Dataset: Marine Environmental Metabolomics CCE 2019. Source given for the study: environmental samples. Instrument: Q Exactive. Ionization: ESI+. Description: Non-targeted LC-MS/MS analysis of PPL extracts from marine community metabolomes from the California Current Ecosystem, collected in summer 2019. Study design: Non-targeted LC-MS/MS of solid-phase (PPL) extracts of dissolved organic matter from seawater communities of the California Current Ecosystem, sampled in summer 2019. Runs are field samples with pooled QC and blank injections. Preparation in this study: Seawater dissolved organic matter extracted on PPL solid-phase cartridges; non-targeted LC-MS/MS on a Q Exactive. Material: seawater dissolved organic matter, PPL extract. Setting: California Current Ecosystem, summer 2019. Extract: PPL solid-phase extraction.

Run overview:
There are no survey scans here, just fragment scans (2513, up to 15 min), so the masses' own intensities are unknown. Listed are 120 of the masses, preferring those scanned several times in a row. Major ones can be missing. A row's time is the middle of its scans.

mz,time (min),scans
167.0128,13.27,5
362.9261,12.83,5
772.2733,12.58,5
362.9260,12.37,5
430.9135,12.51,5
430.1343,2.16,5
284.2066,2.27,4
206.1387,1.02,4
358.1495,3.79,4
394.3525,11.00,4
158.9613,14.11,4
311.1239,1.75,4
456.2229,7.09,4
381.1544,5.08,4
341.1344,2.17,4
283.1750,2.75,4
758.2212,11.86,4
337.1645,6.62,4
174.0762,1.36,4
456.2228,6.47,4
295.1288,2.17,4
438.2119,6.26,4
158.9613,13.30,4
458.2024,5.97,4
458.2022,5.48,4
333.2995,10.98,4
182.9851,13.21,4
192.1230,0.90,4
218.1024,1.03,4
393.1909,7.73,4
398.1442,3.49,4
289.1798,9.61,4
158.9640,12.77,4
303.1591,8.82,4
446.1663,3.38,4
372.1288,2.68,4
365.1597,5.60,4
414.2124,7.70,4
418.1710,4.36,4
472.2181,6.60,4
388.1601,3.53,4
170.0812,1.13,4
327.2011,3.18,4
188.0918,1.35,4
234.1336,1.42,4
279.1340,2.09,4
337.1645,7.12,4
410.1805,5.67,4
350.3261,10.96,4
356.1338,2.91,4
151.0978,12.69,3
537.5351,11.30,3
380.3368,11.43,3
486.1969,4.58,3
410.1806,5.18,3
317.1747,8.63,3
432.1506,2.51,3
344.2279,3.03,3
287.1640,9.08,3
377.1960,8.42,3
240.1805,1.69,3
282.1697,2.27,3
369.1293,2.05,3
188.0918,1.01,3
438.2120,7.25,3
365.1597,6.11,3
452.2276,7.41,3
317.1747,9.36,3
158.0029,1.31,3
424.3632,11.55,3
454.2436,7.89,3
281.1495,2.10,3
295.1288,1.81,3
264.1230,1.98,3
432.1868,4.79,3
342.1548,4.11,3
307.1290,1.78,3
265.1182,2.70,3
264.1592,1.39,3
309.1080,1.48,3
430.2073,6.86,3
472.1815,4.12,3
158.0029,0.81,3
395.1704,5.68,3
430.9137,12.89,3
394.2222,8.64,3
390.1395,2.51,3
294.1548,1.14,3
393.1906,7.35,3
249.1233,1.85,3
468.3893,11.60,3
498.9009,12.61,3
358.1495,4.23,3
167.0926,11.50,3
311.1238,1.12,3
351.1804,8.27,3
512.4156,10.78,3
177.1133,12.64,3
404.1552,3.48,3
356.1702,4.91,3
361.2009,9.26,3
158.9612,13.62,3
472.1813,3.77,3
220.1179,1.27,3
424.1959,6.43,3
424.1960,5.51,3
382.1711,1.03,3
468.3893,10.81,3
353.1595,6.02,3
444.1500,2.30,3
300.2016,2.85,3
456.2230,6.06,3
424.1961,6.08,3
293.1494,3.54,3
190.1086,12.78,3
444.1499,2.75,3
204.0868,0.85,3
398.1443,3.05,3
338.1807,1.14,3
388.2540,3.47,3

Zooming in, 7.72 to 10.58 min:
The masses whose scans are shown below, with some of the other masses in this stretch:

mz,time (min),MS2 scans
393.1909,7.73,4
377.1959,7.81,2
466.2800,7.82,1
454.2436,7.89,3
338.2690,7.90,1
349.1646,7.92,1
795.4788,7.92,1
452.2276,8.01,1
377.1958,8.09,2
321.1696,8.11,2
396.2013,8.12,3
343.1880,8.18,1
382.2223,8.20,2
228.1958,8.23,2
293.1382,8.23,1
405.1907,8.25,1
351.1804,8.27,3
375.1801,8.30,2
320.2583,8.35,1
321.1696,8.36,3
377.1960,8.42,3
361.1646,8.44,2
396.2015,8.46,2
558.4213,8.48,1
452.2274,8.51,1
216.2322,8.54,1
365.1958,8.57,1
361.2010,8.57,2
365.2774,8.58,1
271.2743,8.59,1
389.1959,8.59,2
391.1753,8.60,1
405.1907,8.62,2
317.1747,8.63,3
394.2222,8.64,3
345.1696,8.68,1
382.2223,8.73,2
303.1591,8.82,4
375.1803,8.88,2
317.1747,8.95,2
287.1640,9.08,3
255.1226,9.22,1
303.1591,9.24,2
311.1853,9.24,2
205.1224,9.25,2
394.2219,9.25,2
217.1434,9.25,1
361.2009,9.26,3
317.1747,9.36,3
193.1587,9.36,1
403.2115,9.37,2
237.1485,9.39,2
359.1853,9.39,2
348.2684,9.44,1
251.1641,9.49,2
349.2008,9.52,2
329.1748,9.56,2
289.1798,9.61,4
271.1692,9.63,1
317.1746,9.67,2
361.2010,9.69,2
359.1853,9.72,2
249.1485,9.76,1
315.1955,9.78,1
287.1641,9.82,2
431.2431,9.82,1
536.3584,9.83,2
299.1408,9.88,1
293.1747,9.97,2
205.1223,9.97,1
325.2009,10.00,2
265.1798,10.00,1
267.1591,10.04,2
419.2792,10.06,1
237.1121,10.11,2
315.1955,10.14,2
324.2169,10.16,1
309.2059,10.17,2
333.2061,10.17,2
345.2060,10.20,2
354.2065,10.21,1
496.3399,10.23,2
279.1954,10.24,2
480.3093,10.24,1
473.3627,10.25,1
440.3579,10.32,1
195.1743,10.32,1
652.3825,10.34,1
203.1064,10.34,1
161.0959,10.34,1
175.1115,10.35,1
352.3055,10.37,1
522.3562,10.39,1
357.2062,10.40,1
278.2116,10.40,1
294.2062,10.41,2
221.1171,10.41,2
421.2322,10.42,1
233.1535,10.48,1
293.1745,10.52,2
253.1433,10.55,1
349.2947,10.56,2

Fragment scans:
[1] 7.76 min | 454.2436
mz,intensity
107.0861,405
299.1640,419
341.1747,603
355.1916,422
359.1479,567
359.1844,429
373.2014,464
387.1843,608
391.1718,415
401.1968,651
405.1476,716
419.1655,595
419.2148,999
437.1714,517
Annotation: C23H36NO8+; most likely C23H32O8 as [M+NH4]+. No structure assigned.

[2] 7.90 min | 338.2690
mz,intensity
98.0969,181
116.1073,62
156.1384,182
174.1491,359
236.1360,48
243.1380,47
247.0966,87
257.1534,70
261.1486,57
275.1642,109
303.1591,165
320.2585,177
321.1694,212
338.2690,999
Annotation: C20H36NO3+; most likely C20H35NO3 as [M+H]+. No structure assigned.

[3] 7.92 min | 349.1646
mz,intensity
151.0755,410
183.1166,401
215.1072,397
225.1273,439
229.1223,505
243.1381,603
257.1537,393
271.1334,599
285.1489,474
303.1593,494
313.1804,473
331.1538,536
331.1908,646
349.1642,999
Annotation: Ion formula C19H25O6+; adduct and structure open. (p = 1.00).
Peak formulas, by exact mass: m/z 349.1642 C19H25O6+ precursor; m/z 331.1538 C19H23O5+; m/z 303.1593 C18H23O4+; m/z 285.1489 C18H21O3+; m/z 271.1334 C17H19O3+; m/z 257.1537 C17H21O2+; m/z 243.1381 C16H19O2+; m/z 229.1223 C15H17O2+; m/z 225.1273 C16H17O+; m/z 215.1072 C14H15O2+; m/z 183.1166 C14H15+; m/z 151.0755 C9H11O2+

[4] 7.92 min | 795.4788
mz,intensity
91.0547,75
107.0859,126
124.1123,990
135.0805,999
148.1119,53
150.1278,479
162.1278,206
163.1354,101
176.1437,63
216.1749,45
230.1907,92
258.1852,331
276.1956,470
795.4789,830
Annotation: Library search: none. No formula scored well. Small ions: 162.1278 C11H16N+, 150.1278 C10H16N+, 135.0805 C9H11O+, 124.1123 C8H14N+, 107.0859 C8H11+, 91.0547 C7H7+.

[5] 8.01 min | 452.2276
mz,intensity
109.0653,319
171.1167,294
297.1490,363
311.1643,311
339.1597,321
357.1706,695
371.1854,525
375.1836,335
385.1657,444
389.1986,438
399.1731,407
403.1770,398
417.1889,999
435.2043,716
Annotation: C23H34NO8+; most likely C23H30O8 as [M+NH4]+. No structure assigned. (p = 0.94).
Peak formulas, by exact mass: m/z 403.1770 C22H27O7+; m/z 385.1657 C22H25O6+; m/z 371.1854 C22H27O5+; m/z 357.1706 C21H25O5+; m/z 339.1597 C21H23O4+; m/z 311.1643 C20H23O3+; m/z 171.1167 C13H15+; m/z 109.0653 C7H9O+

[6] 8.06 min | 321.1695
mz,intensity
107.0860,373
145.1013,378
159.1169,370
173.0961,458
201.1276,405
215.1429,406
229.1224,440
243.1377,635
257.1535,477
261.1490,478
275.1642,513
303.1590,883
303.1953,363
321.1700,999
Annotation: C18H25O5+; most likely C18H24O5 as [M+H]+. No structure assigned. (p = 0.87).
Peak formulas, by exact mass: m/z 321.1700 C18H25O5+ precursor; m/z 303.1590 C18H23O4+; m/z 275.1642 C17H23O3+; m/z 261.1490 C16H21O3+; m/z 257.1535 C17H21O2+; m/z 243.1377 C16H19O2+; m/z 229.1224 C15H17O2+; m/z 215.1429 C15H19O+; m/z 201.1276 C14H17O+; m/z 159.1169 C12H15+; m/z 145.1013 C11H13+; m/z 107.0860 C8H11+

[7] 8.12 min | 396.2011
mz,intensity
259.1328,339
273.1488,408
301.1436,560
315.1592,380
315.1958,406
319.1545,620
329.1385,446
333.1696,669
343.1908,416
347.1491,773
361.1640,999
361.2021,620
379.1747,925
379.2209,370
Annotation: C20H30NO7+; most likely C20H26O7 as [M+NH4]+. No structure assigned. (p = 0.96).
Peak formulas, by exact mass: m/z 347.1491 C19H23O6+; m/z 333.1696 C19H25O5+; m/z 329.1385 C19H21O5+; m/z 319.1545 C18H23O5+; m/z 315.1592 C19H23O4+; m/z 301.1436 C18H21O4+; m/z 273.1488 C17H21O3+; m/z 259.1328 C16H19O3+

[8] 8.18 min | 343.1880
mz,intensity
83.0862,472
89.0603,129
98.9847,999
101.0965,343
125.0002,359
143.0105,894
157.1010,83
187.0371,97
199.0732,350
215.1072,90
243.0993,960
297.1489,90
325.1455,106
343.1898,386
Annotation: [M+H]+ of C14H31O7P; best candidate, uncertain: bis(2-butoxyethyl) 2-hydroxyethyl phosphate, CCCCOCCOP(=O)(OCCO)OCCOCCCC. (p = 0.60). Class: Organic phosphoric acids and derivatives.
Peak formulas, by exact mass: m/z 343.1898 C14H32O7P+ precursor; m/z 243.0993 C8H20O6P+; m/z 199.0732 C6H16O5P+; m/z 187.0371 C4H12O6P+; m/z 157.1010 C12H13+; m/z 143.0105 C2H8O5P+; m/z 125.0002 C2H6O4P+; m/z 101.0965 C6H13O+; m/z 98.9847 H4O4P+; m/z 89.0603 C4H9O2+; m/z 83.0862 C6H11+
Candidates for C14H31O7P [M+H]+, with the chance of each: bis(2-butoxyethyl) 2-hydroxyethyl phosphate, CCCCOCCOP(=O)(OCCO)OCCOCCCC, p=60%; CCCCOCCOCCOP(=O)(O)OCCOCCCC (in silico), p=5%; other, p=35%

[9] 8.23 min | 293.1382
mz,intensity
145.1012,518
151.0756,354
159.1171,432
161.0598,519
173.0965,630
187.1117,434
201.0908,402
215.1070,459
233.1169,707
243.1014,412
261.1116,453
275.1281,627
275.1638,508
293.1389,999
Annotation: Ion formula C16H21O5+; adduct and structure open. (p = 1.00).
Peak formulas, by exact mass: m/z 293.1389 C16H21O5+ precursor; m/z 275.1281 C16H19O4+; m/z 243.1014 C15H15O3+; m/z 215.1070 C14H15O2+; m/z 201.0908 C13H13O2+; m/z 187.1117 C13H15O+; m/z 161.0598 C10H9O2+; m/z 159.1171 C12H15+; m/z 151.0756 C9H11O2+; m/z 145.1012 C11H13+

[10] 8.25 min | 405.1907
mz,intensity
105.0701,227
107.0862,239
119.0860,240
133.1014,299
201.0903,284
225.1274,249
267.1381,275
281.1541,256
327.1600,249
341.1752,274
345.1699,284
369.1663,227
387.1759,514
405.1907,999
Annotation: C22H29O7+; most likely C22H28O7 as [M+H]+. No structure assigned. (p = 0.80).
Peak formulas, by exact mass: m/z 405.1907 C22H29O7+ precursor; m/z 345.1699 C20H25O5+; m/z 341.1752 C21H25O4+; m/z 327.1600 C20H23O4+; m/z 281.1541 C19H21O2+; m/z 267.1381 C18H19O2+; m/z 225.1274 C16H17O+; m/z 133.1014 C10H13+; m/z 119.0860 C9H11+; m/z 107.0862 C8H11+; m/z 105.0701 C8H9+

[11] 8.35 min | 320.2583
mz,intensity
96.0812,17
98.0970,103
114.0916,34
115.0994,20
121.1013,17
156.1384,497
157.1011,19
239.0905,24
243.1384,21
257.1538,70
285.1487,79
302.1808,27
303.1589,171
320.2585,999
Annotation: C20H34NO2+; most likely C20H33NO2 as [M+H]+. No structure assigned. (p = 0.85).
Peak formulas, by exact mass: m/z 320.2585 C20H34NO2+ precursor; m/z 156.1384 C9H18NO+; m/z 114.0916 C6H12NO+; m/z 98.0970 C6H12N+

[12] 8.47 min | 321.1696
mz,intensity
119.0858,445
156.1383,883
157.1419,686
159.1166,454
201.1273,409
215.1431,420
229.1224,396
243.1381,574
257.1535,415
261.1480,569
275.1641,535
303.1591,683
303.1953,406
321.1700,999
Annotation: C18H25O5+; most likely C18H24O5 as [M+H]+. No structure assigned. (p = 0.92).
Peak formulas, by exact mass: m/z 321.1700 C18H25O5+ precursor; m/z 303.1591 C18H23O4+; m/z 275.1641 C17H23O3+; m/z 257.1535 C17H21O2+; m/z 243.1381 C16H19O2+; m/z 229.1224 C15H17O2+; m/z 215.1431 C15H19O+; m/z 201.1273 C14H17O+; m/z 159.1166 C12H15+; m/z 119.0858 C9H11+

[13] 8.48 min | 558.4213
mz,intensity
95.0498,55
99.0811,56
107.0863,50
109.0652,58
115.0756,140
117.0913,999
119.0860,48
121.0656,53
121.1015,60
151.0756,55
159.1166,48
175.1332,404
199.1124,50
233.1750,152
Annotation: [M+NH4]+ of C27H56O10; best candidate, uncertain: PPG (9), CC(O)COC(C)COC(C)COC(C)COC(C)COC(C)COC(C)COC(C)COC(C)CO. (p = 0.61). Class: Organooxygen compounds.
Peak formulas, by exact mass: m/z 233.1750 C12H25O4+; m/z 199.1124 C14H15O+; m/z 175.1332 C9H19O3+; m/z 159.1166 C12H15+; m/z 151.0756 C9H11O2+; m/z 121.1015 C9H13+; m/z 121.0656 C8H9O+; m/z 119.0860 C9H11+; m/z 117.0913 C6H13O2+; m/z 115.0756 C6H11O2+; m/z 109.0652 C7H9O+; m/z 107.0863 C8H11+; m/z 99.0811 C6H11O+; m/z 95.0498 C6H7O+
Candidates for C27H56O10 [M+NH4]+, with the chance of each: PPG (9), CC(O)COC(C)COC(C)COC(C)COC(C)COC(C)COC(C)COC(C)COC(C)CO, p=61%; other, p=39%

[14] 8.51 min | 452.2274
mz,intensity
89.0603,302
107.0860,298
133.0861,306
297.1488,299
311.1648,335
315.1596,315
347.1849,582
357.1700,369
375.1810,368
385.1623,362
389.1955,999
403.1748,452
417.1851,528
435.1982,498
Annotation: C23H34NO8+; most likely C23H30O8 as [M+NH4]+. No structure assigned. (p = 0.96).
Peak formulas, by exact mass: m/z 403.1748 C22H27O7+; m/z 375.1810 C21H27O6+; m/z 357.1700 C21H25O5+; m/z 315.1596 C19H23O4+; m/z 311.1648 C20H23O3+; m/z 133.0861 C6H13O3+; m/z 107.0860 C8H11+; m/z 89.0603 C4H9O2+

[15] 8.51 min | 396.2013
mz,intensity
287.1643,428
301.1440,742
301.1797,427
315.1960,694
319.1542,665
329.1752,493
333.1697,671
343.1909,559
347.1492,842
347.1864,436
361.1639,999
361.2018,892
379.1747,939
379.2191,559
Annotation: C20H30NO7+; most likely C20H26O7 as [M+NH4]+. No structure assigned. A better scan would help confirm this. (p = 0.88).
Peak formulas, by exact mass: m/z 347.1492 C19H23O6+; m/z 333.1697 C19H25O5+; m/z 319.1542 C18H23O5+; m/z 301.1797 C19H25O3+; m/z 301.1440 C18H21O4+; m/z 287.1643 C18H23O3+

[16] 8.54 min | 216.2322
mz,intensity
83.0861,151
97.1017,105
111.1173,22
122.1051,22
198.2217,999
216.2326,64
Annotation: Tentatively the lipid SPB 13:0;O (C13H29NO, [M+H]+). (p = 0.59).
Peak formulas, by exact mass: m/z 216.2326 C13H30NO+ precursor; m/z 198.2217 C13H28N+; m/z 97.1017 C7H13+; m/z 83.0861 C6H11+

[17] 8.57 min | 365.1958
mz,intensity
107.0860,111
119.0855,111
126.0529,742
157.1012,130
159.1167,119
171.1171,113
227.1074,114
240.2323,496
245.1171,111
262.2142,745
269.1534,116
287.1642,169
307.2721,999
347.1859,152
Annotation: C20H29O6+; most likely C20H28O6 as [M+H]+. No structure assigned.

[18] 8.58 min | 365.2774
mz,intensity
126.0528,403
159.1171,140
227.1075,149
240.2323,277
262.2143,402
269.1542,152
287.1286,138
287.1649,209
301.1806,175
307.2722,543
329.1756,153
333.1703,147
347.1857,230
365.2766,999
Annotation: [M+Na]+ of C19H38N2O3; a weak lead is Lauramidopropyl betaine, CCCCCCCCCCCC(=O)NCCC[N+](C)(C)CC(=O)[O-] or something close to it. A better scan would help confirm this. (p = 0.58).
Peak formulas, by exact mass: m/z 365.2766 C19H38N2NaO3+ precursor; m/z 307.2722 C17H36N2NaO+; m/z 262.2143 C15H29NNaO+; m/z 240.2323 C15H30NO+; m/z 159.1171 C12H15+; m/z 126.0528 C4H9NNaO2+

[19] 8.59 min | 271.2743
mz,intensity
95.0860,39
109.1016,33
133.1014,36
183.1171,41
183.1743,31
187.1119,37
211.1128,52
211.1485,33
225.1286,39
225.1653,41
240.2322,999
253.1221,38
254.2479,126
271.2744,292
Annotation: [M+H]+ of C16H34N2O; a weak lead is N-[3-(methylamino)propyl]dodecanamide, CCCCCCCCCCCC(=O)NCCCNC or something close to it. (p = 0.61).
Peak formulas, by exact mass: m/z 271.2744 C16H35N2O+ precursor; m/z 254.2479 C16H32NO+; m/z 240.2322 C15H30NO+

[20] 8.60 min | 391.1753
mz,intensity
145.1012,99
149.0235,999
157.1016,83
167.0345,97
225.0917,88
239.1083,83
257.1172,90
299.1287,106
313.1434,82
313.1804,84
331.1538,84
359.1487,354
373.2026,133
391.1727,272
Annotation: C21H27O7+; most likely C21H26O7 as [M+H]+. No structure assigned. (p = 0.81).
Peak formulas, by exact mass: m/z 391.1727 C21H27O7+ precursor; m/z 359.1487 C20H23O6+; m/z 331.1538 C19H23O5+; m/z 313.1804 C20H25O3+; m/z 313.1434 C19H21O4+; m/z 299.1287 C18H19O4+; m/z 257.1172 C16H17O3+; m/z 239.1083 C16H15O2+; m/z 225.0917 C15H13O2+; m/z 167.0345 C8H7O4+; m/z 157.1016 C12H13+; m/z 149.0235 C8H5O3+; m/z 145.1012 C11H13+

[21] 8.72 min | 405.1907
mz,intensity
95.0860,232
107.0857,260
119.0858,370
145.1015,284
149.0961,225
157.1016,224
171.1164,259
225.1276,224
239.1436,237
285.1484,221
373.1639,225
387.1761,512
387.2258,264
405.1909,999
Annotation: C22H29O7+; most likely C22H28O7 as [M+H]+. No structure assigned. (p = 0.83).
Peak formulas, by exact mass: m/z 405.1909 C22H29O7+ precursor; m/z 285.1484 C18H21O3+; m/z 239.1436 C17H19O+; m/z 225.1276 C16H17O+; m/z 171.1164 C13H15+; m/z 157.1016 C12H13+; m/z 149.0961 C10H13O+; m/z 145.1015 C11H13+; m/z 119.0858 C9H11+; m/z 107.0857 C8H11+; m/z 95.0860 C7H11+

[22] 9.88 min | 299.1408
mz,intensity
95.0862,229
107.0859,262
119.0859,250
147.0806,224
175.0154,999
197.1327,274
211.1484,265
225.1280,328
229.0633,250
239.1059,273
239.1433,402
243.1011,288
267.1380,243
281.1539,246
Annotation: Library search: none. No formula scored well. Small ions: 119.0859 C9H11+, 107.0859 C8H11+, 95.0862 C7H11+.

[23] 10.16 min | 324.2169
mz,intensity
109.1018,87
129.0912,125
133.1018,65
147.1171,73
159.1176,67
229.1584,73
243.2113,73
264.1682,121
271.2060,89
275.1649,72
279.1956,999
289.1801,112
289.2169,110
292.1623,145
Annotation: C18H30NO4+; most likely C18H26O4 as [M+NH4]+. No structure assigned. A better scan would help confirm this. (p = 0.80).
Peak formulas, by exact mass: m/z 289.1801 C18H25O3+; m/z 279.1956 C17H27O3+; m/z 275.1649 C17H23O3+; m/z 229.1584 C16H21O+; m/z 159.1176 C12H15+; m/z 147.1171 C11H15+; m/z 133.1018 C10H13+; m/z 129.0912 C7H13O2+; m/z 109.1018 C8H13+

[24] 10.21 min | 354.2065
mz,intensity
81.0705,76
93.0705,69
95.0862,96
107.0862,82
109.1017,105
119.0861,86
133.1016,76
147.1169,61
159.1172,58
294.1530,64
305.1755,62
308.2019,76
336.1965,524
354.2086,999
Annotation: Ion formula C22H28NO3+; adduct and structure open. (p = 1.00).
Peak formulas, by exact mass: m/z 354.2086 C22H28NO3+ precursor; m/z 336.1965 C22H26NO2+; m/z 308.2019 C21H26NO+; m/z 159.1172 C12H15+; m/z 147.1169 C11H15+; m/z 133.1016 C10H13+; m/z 119.0861 C9H11+; m/z 109.1017 C8H13+; m/z 107.0862 C8H11+; m/z 95.0862 C7H11+; m/z 93.0705 C7H9+; m/z 81.0705 C6H9+

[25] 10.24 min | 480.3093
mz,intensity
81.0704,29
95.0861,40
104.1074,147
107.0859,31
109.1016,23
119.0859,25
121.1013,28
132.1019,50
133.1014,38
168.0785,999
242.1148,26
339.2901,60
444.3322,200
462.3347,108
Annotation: Tentatively the lipid LPE 18:1 (C23H46NO7P, [M+H]+). (p = 0.52).
Peak formulas, by exact mass: m/z 339.2901 C21H39O3+; m/z 168.0785 C5H15NO3P+; m/z 132.1019 C6H14NO2+; m/z 104.1074 C5H14NO+

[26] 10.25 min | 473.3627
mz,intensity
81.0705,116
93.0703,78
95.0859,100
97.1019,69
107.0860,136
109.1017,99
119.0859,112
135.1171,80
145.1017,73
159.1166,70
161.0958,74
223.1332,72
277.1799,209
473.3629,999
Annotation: Ion formula C30H49O4+; adduct and structure open. (p = 1.00).
Peak formulas, by exact mass: m/z 473.3629 C30H49O4+ precursor; m/z 277.1799 C17H25O3+; m/z 223.1332 C13H19O3+; m/z 161.0958 C11H13O+; m/z 159.1166 C12H15+; m/z 145.1017 C11H13+; m/z 135.1171 C10H15+; m/z 119.0859 C9H11+; m/z 109.1017 C8H13+; m/z 107.0860 C8H11+; m/z 97.1019 C7H13+; m/z 95.0859 C7H11+; m/z 93.0703 C7H9+; m/z 81.0705 C6H9+

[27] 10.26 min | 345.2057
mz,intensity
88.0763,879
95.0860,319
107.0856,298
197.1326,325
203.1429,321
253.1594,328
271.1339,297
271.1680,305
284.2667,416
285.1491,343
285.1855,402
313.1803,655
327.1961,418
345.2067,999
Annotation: Ion formula C21H29O4+; adduct and structure open. (p = 1.00).
Peak formulas, by exact mass: m/z 345.2067 C21H29O4+ precursor; m/z 327.1961 C21H27O3+; m/z 313.1803 C20H25O3+; m/z 285.1855 C19H25O2+; m/z 285.1491 C18H21O3+; m/z 271.1339 C17H19O3+; m/z 253.1594 C18H21O+; m/z 203.1429 C14H19O+; m/z 197.1326 C15H17+; m/z 107.0856 C8H11+; m/z 95.0860 C7H11+

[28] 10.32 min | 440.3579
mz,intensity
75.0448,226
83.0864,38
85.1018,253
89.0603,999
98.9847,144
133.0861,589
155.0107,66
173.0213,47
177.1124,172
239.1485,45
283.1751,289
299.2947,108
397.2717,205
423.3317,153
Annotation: C22H50NO7+; most likely C22H46O7 as [M+NH4]+. No structure assigned. (p = 0.94). Class: Organooxygen compounds.
Peak formulas, by exact mass: m/z 423.3317 C22H47O7+; m/z 299.2947 C19H39O2+; m/z 283.1751 C12H27O7+; m/z 177.1124 C8H17O4+; m/z 133.0861 C6H13O3+; m/z 89.0603 C4H9O2+; m/z 85.1018 C6H13+; m/z 75.0448 C3H7O2+
Candidates for C22H46O7 [M+NH4]+, with the chance of each: CCCCCCCCCCOCCOCCOCCOCCOCCOCCO, p=45%; CC(C)CCCCCCCOCCOCCOCCOCCOCCOCCO, p=6%; other, p=49%

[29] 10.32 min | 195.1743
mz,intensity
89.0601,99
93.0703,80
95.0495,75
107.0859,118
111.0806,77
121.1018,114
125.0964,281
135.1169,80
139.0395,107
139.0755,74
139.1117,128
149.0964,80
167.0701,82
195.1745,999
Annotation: Ion formula C13H23O+; adduct and structure open. (p = 0.99).
Peak formulas, by exact mass: m/z 195.1745 C13H23O+ precursor; m/z 139.1117 C9H15O+; m/z 135.1169 C10H15+; m/z 125.0964 C8H13O+; m/z 121.1018 C9H13+; m/z 111.0806 C7H11O+; m/z 107.0859 C8H11+; m/z 95.0495 C6H7O+; m/z 93.0703 C7H9+

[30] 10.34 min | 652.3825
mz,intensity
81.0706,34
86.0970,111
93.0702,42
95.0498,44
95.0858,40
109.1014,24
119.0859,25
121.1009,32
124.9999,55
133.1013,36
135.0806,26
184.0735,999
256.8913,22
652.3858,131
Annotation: Ion formula probably C31H59NO11P+.
Peak formulas, by exact mass: m/z 652.3858 C31H59NO11P+ precursor; m/z 184.0735 C5H15NO4P+; m/z 124.9999 C2H6O4P+; m/z 95.0858 C7H11+; m/z 95.0498 C6H7O+; m/z 93.0702 C7H9+; m/z 86.0970 C5H12N+

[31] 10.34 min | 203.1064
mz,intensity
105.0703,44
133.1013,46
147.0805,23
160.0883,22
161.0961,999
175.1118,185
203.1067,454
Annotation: Ion formula C13H15O2+; adduct and structure open. (p = 1.00).
Peak formulas, by exact mass: m/z 203.1067 C13H15O2+ precursor; m/z 175.1118 C12H15O+; m/z 161.0961 C11H13O+; m/z 133.1013 C10H13+; m/z 105.0703 C8H9+

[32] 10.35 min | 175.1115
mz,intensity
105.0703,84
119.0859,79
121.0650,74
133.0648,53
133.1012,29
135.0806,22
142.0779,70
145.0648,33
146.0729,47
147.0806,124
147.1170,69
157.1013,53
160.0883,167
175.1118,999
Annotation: Ion formula C12H15O+; adduct and structure open. (p = 1.00).
Peak formulas, by exact mass: m/z 175.1118 C12H15O+ precursor; m/z 160.0883 C11H12O+•; m/z 157.1013 C12H13+; m/z 147.1170 C11H15+; m/z 147.0806 C10H11O+; m/z 146.0729 C10H10O+•; m/z 145.0648 C10H9O+; m/z 142.0779 C11H10+•; m/z 135.0806 C9H11O+; m/z 133.1012 C10H13+; m/z 133.0648 C9H9O+; m/z 121.0650 C8H9O+; m/z 119.0859 C9H11+; m/z 105.0703 C8H9+

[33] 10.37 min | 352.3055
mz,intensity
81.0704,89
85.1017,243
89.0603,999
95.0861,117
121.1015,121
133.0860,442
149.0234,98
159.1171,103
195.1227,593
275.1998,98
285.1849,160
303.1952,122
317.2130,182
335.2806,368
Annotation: C18H42NO5+; most likely C18H38O5 as [M+NH4]+. No structure assigned. (p = 0.96).
Peak formulas, by exact mass: m/z 335.2806 C18H39O5+; m/z 195.1227 C8H19O5+; m/z 159.1171 C12H15+; m/z 121.1015 C9H13+; m/z 95.0861 C7H11+; m/z 85.1017 C6H13+; m/z 81.0704 C6H9+
Candidates for C18H38O5 [M+NH4]+, with the chance of each: 2-[2-[2-(2-decoxyethoxy)ethoxy]ethoxy]ethanol, CCCCCCCCCCOCCOCCOCCOCCO, p=19%; other, p=81%

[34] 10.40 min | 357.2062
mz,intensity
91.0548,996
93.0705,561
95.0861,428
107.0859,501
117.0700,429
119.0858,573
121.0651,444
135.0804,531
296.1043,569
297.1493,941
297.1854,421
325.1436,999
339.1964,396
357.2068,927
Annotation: Ion formula C22H29O4+; adduct and structure open. (p = 1.00).
Peak formulas, by exact mass: m/z 357.2068 C22H29O4+ precursor; m/z 339.1964 C22H27O3+; m/z 297.1854 C20H25O2+; m/z 297.1493 C19H21O3+; m/z 135.0804 C9H11O+; m/z 121.0651 C8H9O+; m/z 119.0858 C9H11+; m/z 117.0700 C9H9+; m/z 107.0859 C8H11+; m/z 95.0861 C7H11+; m/z 93.0705 C7H9+; m/z 91.0548 C7H7+

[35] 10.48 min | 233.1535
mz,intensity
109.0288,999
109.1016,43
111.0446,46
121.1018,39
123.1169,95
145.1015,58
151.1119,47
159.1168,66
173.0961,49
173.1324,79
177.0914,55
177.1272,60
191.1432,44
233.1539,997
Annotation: Ion formula C15H21O2+; adduct and structure open. (p = 1.00).
Peak formulas, by exact mass: m/z 233.1539 C15H21O2+ precursor; m/z 191.1432 C13H19O+; m/z 177.1272 C12H17O+; m/z 177.0914 C11H13O2+; m/z 173.1324 C13H17+; m/z 159.1168 C12H15+; m/z 151.1119 C10H15O+; m/z 145.1015 C11H13+; m/z 123.1169 C9H15+; m/z 111.0446 C6H7O2+; m/z 109.1016 C8H13+; m/z 109.0288 C6H5O2+

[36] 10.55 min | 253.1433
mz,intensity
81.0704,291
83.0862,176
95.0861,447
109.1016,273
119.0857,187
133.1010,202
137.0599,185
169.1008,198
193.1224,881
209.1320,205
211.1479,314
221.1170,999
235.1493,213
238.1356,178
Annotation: C14H21O4+; most likely C14H20O4 as [M+H]+. No structure assigned. A better scan would help confirm this. (p = 0.75).
Peak formulas, by exact mass: m/z 221.1170 C13H17O3+; m/z 193.1224 C12H17O2+; m/z 169.1008 C13H13+; m/z 137.0599 C8H9O2+; m/z 133.1010 C10H13+; m/z 119.0857 C9H11+; m/z 109.1016 C8H13+; m/z 95.0861 C7H11+; m/z 83.0862 C6H11+; m/z 81.0704 C6H9+

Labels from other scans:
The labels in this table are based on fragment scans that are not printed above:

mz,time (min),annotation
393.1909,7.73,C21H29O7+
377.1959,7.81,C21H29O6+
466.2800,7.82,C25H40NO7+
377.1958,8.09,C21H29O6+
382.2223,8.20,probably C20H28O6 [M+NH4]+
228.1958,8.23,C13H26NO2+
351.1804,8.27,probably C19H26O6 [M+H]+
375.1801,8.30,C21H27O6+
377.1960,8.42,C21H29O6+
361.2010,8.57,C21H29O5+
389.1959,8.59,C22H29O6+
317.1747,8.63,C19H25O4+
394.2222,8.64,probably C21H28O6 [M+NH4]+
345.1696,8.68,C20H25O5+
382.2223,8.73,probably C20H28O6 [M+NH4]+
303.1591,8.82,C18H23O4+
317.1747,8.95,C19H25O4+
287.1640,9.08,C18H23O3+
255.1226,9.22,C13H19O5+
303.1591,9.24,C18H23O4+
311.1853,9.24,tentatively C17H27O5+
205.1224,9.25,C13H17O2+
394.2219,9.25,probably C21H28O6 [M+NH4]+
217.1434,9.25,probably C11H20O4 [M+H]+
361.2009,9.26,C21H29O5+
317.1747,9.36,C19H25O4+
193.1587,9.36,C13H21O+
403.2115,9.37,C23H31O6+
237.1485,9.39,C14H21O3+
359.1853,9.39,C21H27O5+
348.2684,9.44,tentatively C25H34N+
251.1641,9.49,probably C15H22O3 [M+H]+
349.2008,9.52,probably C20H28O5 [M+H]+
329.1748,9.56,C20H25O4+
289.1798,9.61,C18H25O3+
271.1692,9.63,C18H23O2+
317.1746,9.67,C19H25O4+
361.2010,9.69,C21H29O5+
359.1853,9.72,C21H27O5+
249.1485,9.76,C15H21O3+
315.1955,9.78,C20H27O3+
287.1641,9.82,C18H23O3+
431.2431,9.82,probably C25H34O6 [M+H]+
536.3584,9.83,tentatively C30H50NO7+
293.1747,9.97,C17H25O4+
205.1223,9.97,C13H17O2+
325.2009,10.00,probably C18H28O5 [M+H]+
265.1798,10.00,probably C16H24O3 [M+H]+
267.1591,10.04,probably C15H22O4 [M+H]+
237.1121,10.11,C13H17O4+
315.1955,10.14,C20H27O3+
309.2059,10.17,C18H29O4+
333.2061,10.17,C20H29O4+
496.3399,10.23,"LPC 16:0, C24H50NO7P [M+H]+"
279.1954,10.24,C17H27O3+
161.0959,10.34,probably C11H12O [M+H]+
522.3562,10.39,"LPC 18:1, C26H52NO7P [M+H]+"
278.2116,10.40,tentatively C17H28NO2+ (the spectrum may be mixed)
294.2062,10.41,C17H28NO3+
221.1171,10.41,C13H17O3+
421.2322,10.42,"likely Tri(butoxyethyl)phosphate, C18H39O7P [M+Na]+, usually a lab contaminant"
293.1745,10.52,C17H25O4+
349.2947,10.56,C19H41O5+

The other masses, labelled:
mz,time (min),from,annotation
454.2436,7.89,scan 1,probably C23H32O8 [M+NH4]+
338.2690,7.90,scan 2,probably C20H35NO3 [M+H]+
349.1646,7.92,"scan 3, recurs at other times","C19H25O6+ (perhaps background, or a peak's tail)"
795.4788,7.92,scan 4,no label
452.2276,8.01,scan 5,probably C23H30O8 [M+NH4]+
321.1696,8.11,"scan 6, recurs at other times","probably C18H24O5 [M+H]+ (perhaps background, or a peak's tail)"
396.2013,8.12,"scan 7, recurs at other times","probably C20H26O7 [M+NH4]+ (perhaps background, or a peak's tail)"
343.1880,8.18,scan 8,"tentatively bis(2-butoxyethyl) 2-hydroxyethyl phosphate, C14H31O7P [M+H]+, usually a lab contaminant"
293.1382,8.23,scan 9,C16H21O5+
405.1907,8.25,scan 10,probably C22H28O7 [M+H]+
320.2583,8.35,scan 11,probably C20H33NO2 [M+H]+
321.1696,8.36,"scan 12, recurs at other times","probably C18H24O5 [M+H]+ (perhaps background, or a peak's tail)"
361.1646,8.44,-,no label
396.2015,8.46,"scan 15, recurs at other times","probably C20H26O7 [M+NH4]+ (perhaps background, or a peak's tail)"
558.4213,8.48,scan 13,"tentatively PPG (9), C27H56O10 [M+NH4]+, usually a lab contaminant"
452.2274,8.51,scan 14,probably C23H30O8 [M+NH4]+
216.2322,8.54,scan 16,"tentatively SPB 13:0;O, C13H29NO [M+H]+"
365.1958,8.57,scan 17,probably C20H28O6 [M+H]+
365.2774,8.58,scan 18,"tentatively Lauramidopropyl betaine or an isomer, C19H38N2O3 [M+Na]+, usually a lab contaminant"
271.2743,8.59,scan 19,"tentatively N-[3-(methylamino)propyl]dodecanamide or an isomer, C16H34N2O [M+H]+, usually a lab contaminant"
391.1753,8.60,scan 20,probably C21H26O7 [M+H]+
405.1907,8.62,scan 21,probably C22H28O7 [M+H]+
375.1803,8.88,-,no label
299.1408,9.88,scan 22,no label
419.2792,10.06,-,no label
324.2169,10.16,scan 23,probably C18H26O4 [M+NH4]+
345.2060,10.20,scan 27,C21H29O4+
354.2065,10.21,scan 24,C22H28NO3+
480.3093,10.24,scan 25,"tentatively LPE 18:1, C23H46NO7P [M+H]+"
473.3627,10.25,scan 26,C30H49O4+
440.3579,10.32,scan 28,probably C22H46O7 [M+NH4]+
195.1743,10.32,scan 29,C13H23O+
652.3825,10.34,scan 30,tentatively C31H59NO11P+
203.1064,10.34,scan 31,C13H15O2+
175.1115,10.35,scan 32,C12H15O+
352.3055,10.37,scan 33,probably C18H38O5 [M+NH4]+
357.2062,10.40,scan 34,C22H29O4+
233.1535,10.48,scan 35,C15H21O2+
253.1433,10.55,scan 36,probably C14H20O4 [M+H]+